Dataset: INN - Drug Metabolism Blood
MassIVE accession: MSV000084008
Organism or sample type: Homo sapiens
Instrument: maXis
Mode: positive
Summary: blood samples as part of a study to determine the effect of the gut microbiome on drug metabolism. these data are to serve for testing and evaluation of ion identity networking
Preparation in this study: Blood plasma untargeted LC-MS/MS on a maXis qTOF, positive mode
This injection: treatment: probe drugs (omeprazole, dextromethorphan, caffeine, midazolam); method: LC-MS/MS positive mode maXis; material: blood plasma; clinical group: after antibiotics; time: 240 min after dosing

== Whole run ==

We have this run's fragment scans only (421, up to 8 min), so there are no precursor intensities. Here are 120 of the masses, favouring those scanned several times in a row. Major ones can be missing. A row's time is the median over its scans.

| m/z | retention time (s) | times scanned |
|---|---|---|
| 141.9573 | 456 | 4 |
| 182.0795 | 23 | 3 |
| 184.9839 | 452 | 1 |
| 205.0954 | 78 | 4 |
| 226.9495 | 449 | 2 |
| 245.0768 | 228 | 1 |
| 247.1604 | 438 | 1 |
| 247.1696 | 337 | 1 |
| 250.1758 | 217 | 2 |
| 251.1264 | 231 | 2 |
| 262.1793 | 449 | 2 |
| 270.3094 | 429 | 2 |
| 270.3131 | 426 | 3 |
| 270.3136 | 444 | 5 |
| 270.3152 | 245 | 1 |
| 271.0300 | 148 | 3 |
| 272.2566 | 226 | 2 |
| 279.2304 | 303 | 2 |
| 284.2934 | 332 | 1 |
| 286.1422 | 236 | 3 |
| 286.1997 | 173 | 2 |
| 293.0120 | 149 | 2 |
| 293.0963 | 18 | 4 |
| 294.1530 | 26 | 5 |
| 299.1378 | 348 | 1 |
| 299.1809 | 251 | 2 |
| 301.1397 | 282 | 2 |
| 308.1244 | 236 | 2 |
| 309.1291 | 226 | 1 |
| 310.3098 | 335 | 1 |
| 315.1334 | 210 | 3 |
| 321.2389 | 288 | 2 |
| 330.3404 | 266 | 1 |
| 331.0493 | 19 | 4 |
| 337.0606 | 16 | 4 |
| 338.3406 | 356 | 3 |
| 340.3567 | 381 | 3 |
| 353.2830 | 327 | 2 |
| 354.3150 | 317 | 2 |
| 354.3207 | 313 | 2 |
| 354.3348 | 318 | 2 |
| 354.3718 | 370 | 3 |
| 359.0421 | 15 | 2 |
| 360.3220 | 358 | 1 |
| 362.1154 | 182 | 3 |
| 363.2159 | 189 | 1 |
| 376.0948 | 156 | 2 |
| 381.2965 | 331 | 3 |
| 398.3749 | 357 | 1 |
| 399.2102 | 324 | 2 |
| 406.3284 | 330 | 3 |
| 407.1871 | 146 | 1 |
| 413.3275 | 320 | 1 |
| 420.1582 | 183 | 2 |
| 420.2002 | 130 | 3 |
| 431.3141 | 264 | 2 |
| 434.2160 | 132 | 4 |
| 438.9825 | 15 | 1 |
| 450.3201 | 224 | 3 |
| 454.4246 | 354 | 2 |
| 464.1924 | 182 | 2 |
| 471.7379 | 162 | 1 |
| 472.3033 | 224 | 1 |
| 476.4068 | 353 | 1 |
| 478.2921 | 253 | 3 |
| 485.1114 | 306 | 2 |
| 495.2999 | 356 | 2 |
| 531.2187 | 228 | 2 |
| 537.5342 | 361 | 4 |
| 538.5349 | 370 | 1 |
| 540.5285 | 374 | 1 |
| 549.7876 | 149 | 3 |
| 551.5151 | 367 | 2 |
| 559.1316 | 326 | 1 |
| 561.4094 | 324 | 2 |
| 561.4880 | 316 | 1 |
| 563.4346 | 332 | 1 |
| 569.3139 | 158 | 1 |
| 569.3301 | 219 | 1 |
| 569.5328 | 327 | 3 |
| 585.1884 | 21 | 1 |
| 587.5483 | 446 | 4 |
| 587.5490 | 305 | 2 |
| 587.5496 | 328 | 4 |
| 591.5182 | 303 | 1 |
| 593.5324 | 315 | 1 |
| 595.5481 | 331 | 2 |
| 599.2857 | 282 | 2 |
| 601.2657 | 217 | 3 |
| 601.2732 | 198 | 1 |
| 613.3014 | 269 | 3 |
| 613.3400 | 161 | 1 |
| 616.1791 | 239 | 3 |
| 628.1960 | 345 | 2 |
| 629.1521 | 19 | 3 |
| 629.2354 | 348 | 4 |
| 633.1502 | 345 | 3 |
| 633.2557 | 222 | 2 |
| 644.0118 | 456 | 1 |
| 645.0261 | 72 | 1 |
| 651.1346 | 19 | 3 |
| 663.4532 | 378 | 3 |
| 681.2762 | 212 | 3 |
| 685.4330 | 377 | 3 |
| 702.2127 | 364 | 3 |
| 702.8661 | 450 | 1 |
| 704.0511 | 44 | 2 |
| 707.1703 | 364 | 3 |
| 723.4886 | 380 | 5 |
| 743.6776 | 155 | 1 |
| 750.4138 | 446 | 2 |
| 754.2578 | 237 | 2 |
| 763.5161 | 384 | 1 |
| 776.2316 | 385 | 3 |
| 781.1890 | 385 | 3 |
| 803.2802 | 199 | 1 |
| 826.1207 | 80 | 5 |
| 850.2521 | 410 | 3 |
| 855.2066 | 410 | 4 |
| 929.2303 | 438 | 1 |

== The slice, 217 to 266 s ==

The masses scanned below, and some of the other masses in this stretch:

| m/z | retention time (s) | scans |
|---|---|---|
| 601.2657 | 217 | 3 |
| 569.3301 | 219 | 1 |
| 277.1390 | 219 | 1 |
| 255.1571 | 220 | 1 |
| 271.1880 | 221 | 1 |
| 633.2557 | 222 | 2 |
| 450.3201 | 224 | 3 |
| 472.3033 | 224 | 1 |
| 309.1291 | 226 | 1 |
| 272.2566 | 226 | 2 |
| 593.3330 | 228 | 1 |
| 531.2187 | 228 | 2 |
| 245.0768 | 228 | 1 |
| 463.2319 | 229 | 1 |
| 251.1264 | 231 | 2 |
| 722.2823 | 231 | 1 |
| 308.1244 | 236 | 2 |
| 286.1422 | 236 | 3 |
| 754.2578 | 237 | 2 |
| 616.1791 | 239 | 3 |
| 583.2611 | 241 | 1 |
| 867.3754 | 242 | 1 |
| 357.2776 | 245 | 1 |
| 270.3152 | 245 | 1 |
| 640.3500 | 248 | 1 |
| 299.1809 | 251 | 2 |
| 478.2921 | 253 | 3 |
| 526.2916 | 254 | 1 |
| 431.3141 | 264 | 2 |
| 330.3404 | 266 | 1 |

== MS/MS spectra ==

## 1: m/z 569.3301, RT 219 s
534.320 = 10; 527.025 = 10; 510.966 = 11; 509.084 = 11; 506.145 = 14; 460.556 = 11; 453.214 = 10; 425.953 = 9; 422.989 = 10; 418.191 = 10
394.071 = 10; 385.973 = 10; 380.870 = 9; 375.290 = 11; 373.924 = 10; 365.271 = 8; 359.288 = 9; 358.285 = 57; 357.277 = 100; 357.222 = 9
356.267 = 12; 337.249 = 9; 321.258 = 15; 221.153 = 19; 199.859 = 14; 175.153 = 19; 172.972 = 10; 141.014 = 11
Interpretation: [M+H]+ of C30H48O10; a weak lead is CC(CCC(=O)O)C1CCC2C3C(O)CC4CC(OC5OC(C(=O)O)C(O)C(O)C5O)CCC4(C)C3CCC12C or something close to it. Class: Steroids and steroid derivatives.
Possible structures for C30H48O10 [M+H]+ (probability):
CC(CCC(=O)O)C1CCC2C3C(O)CC4CC(OC5OC(C(=O)O)C(O)C(O)C5O)CCC4(C)C3CCC12C: 5%
hyodeoxycholate 6-O-(beta-glucuronate), CC(CCC(=O)O)C1CCC2C3CC(OC4OC(C(=O)O)C(O)C(O)C4O)C4CC(O)CCC4(C)C3CCC12C: 5%
other: 90%
Annotated peaks:
453.214 = C23H33O9+
375.290 = C24H39O3+
365.271 = C22H37O4+
357.277 = C24H37O2+
221.153 = C14H21O2+

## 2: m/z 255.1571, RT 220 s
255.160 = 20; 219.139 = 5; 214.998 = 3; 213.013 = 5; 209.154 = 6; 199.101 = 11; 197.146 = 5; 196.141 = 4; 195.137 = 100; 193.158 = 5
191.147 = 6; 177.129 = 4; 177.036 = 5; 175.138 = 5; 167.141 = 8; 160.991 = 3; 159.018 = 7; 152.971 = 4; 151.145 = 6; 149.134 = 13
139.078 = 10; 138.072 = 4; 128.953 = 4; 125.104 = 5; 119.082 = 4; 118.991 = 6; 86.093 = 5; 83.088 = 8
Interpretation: Tentative composition C12H24NaO4+.
Annotated peaks:
193.158 = C11H22NaO+ (loss of CH2O3)
149.134 = C11H17+

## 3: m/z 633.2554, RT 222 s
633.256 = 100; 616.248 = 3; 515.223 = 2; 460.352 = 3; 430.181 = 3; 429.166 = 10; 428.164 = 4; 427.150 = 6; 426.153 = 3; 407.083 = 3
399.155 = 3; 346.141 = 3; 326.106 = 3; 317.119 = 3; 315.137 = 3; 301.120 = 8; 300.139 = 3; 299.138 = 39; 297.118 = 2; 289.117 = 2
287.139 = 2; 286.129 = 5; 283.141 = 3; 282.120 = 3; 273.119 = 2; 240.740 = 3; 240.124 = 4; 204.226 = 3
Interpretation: Tentative composition C33H37N4O9+. This spectrum alone may not be enough to confirm it.
Annotated peaks:
633.256 = C33H37N4O9+ (precursor)
317.119 = C21H17O3+
287.139 = C16H19N2O3+
286.129 = C13H20NO6+
282.120 = C10H20NO8+
240.124 = C12H18NO4+

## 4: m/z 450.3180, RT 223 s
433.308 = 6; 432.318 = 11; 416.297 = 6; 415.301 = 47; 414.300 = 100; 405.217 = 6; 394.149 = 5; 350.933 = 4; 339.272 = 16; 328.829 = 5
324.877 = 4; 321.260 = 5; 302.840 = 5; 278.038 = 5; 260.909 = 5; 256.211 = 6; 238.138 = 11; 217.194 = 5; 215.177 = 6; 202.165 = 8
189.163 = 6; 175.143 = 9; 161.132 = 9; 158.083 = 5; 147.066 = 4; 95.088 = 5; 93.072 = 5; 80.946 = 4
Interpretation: Ion C26H44NO5+, likely [M+H]+ of C26H43NO5; structure open. Class: Steroids and steroid derivatives.
Annotated peaks:
414.300 = C26H40NO3+ (loss of 2 H2O)
339.272 = C24H35O+
217.194 = C16H25+
215.177 = C16H23+
189.163 = C14H21+
161.132 = C12H17+
147.066 = C6H11O4+

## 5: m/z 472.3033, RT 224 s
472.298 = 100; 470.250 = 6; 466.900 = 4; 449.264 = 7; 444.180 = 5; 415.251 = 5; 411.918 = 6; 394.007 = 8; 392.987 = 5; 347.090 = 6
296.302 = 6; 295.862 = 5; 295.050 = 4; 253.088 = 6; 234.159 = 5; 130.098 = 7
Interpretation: Appears at about the same time as scan 4, and together they fit one molecule, C26H43NO5, as [M+H]+ there and [M+Na]+ here. That would make the ion C26H43NNaO5+.

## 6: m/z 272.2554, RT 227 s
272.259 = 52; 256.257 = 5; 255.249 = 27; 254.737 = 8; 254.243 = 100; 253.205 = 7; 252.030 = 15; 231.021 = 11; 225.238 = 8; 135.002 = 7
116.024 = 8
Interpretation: Ion formula C16H34NO2+; adduct and structure open. This scan alone may not settle the call.

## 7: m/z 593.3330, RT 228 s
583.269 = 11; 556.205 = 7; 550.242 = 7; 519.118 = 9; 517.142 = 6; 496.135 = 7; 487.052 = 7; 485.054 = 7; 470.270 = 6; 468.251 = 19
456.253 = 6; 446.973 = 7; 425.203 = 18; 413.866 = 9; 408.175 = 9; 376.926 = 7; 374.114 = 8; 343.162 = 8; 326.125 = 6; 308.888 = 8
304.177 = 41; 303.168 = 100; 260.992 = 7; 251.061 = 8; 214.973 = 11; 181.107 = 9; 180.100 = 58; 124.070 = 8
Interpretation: Ion C33H45N4O6+, likely [M+H]+ of C33H44N4O6; structure open. Class: Tetrapyrroles and derivatives.
Possible structures for C33H44N4O6 [M+H]+ (probability):
Urobilinogen, CCC1=C(C)C(Cc2[nH]c(Cc3[nH]c(CC4NC(=O)C(C)=C4CC)c(C)c3CCC(=O)O)c(CCC(=O)O)c2C)NC1=O: 47%
CCC1=C(C)C(Cc2[nH]c(Cc3[nH]c(CC4NC(=O)C(CC)=C4C)c(C)c3CCC(=O)O)c(CCC(=O)O)c2C)NC1=O: 5%
other: 48%
Annotated peaks:
425.203 = C24H29N2O5+

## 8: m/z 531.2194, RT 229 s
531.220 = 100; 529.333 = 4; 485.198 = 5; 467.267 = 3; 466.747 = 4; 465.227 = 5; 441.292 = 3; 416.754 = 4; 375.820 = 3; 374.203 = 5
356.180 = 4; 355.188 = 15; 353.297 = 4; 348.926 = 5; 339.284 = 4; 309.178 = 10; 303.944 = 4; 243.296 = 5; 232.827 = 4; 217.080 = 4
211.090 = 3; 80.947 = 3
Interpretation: Ion formula C26H36NaO10+; adduct and structure open. This scan alone may not settle the call.

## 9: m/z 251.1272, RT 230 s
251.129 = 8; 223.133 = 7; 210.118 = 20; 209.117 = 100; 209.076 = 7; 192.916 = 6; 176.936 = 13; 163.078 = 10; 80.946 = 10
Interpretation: Ion C14H19O4+, likely [M+H]+ of C14H18O4; structure open. This scan alone may not settle the call.
Annotated peaks:
251.129 = C14H19O4+ (precursor)
223.133 = C13H19O3+ (loss of CO)
209.117 = C12H17O3+ (loss of C2H2O)

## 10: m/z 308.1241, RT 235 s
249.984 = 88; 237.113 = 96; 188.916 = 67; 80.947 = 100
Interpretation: Ion formula C17H19NNaO3+; adduct and structure open. This ion alone may not settle the call.

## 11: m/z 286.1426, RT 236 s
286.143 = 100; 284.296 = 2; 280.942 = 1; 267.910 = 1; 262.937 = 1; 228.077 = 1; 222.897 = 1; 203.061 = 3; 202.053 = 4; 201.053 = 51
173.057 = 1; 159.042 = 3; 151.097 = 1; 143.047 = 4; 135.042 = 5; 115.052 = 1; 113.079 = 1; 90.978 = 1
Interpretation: Ion formula C17H20NO3+; adduct and structure open. Class: Benzodioxoles. This scan alone may not settle the call.
Annotated peaks:
286.143 = C17H20NO3+ (precursor)
201.053 = C12H9O3+ (loss of C5H11N)
159.042 = C10H7O2+
135.042 = C8H7O2+

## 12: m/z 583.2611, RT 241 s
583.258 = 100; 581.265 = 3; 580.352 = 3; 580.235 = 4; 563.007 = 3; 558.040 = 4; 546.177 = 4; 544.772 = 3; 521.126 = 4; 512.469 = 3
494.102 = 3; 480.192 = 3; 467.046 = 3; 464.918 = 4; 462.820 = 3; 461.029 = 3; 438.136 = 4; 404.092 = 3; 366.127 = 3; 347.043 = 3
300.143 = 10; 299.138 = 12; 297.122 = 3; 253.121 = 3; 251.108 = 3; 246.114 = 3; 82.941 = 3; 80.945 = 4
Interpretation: Tentative composition C33H35N4O6+. This scan alone may not settle the call.

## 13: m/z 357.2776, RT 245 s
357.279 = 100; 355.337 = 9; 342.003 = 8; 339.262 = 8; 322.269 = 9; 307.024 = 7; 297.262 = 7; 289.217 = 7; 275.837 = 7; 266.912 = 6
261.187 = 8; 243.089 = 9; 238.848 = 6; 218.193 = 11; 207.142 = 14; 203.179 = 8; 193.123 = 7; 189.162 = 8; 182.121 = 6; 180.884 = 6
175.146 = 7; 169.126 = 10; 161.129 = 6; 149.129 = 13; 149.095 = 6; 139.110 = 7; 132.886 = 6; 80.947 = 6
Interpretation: Ion formula C24H37O2+; adduct and structure open. This scan alone may not settle the call.

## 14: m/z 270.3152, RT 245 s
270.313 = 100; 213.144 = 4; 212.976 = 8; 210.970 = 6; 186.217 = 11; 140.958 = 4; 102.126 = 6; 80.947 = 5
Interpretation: Tentative composition C18H40N+. This scan alone may not settle the call.

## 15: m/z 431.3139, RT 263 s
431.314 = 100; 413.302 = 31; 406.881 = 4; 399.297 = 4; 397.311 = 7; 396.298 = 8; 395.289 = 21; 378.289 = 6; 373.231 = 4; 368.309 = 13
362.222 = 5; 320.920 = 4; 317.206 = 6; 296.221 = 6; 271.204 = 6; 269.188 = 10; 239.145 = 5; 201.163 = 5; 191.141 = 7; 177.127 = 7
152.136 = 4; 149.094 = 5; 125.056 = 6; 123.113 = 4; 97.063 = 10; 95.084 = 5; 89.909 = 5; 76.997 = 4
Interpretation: Tentative composition C27H43O4+.

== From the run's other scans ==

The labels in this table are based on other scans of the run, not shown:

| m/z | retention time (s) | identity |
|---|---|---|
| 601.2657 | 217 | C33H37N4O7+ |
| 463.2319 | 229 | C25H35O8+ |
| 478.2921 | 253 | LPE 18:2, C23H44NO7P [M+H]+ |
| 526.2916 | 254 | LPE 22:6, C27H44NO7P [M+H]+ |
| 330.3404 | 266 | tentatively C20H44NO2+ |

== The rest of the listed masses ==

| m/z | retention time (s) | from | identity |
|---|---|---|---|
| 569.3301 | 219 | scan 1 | tentatively CC(CCC(=O)O)C1CCC2C3C(O)CC4CC(OC5OC(C(=O)O)C(O)C(O)C5O)CCC4(C)C3CCC12C or an isomer, C30H48O10 [M+H]+ |
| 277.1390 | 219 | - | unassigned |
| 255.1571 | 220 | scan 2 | tentatively C12H24NaO4+ |
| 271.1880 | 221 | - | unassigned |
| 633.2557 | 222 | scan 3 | tentatively C33H37N4O9+ |
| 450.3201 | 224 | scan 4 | probably C26H43NO5 [M+H]+ |
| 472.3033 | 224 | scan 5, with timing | probably [M+Na]+ of the molecule that gives 450.3201 (C26H43NO5) |
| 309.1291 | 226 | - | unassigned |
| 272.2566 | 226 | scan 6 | probably C16H34NO2+ |
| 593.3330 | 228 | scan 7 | probably C33H44N4O6 [M+H]+ |
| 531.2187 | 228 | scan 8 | probably C26H36NaO10+ |
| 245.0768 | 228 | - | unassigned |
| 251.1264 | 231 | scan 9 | probably C14H18O4 [M+H]+ |
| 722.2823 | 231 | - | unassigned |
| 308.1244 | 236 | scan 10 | probably C17H19NNaO3+ |
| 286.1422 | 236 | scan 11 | probably C17H20NO3+ |
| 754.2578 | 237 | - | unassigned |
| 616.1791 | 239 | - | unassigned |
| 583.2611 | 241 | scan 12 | tentatively C33H35N4O6+ |
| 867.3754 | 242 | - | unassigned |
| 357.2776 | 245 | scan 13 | probably C24H37O2+ |
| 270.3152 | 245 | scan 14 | tentatively C18H40N+ |
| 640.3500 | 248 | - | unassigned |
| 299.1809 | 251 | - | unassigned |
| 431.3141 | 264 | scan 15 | tentatively C27H43O4+ |

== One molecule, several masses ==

- At 224 s, 2 masses probably come from one molecule, C26H43NO5: 450.3201 [M+H]+ and 472.3033 [M+Na]+.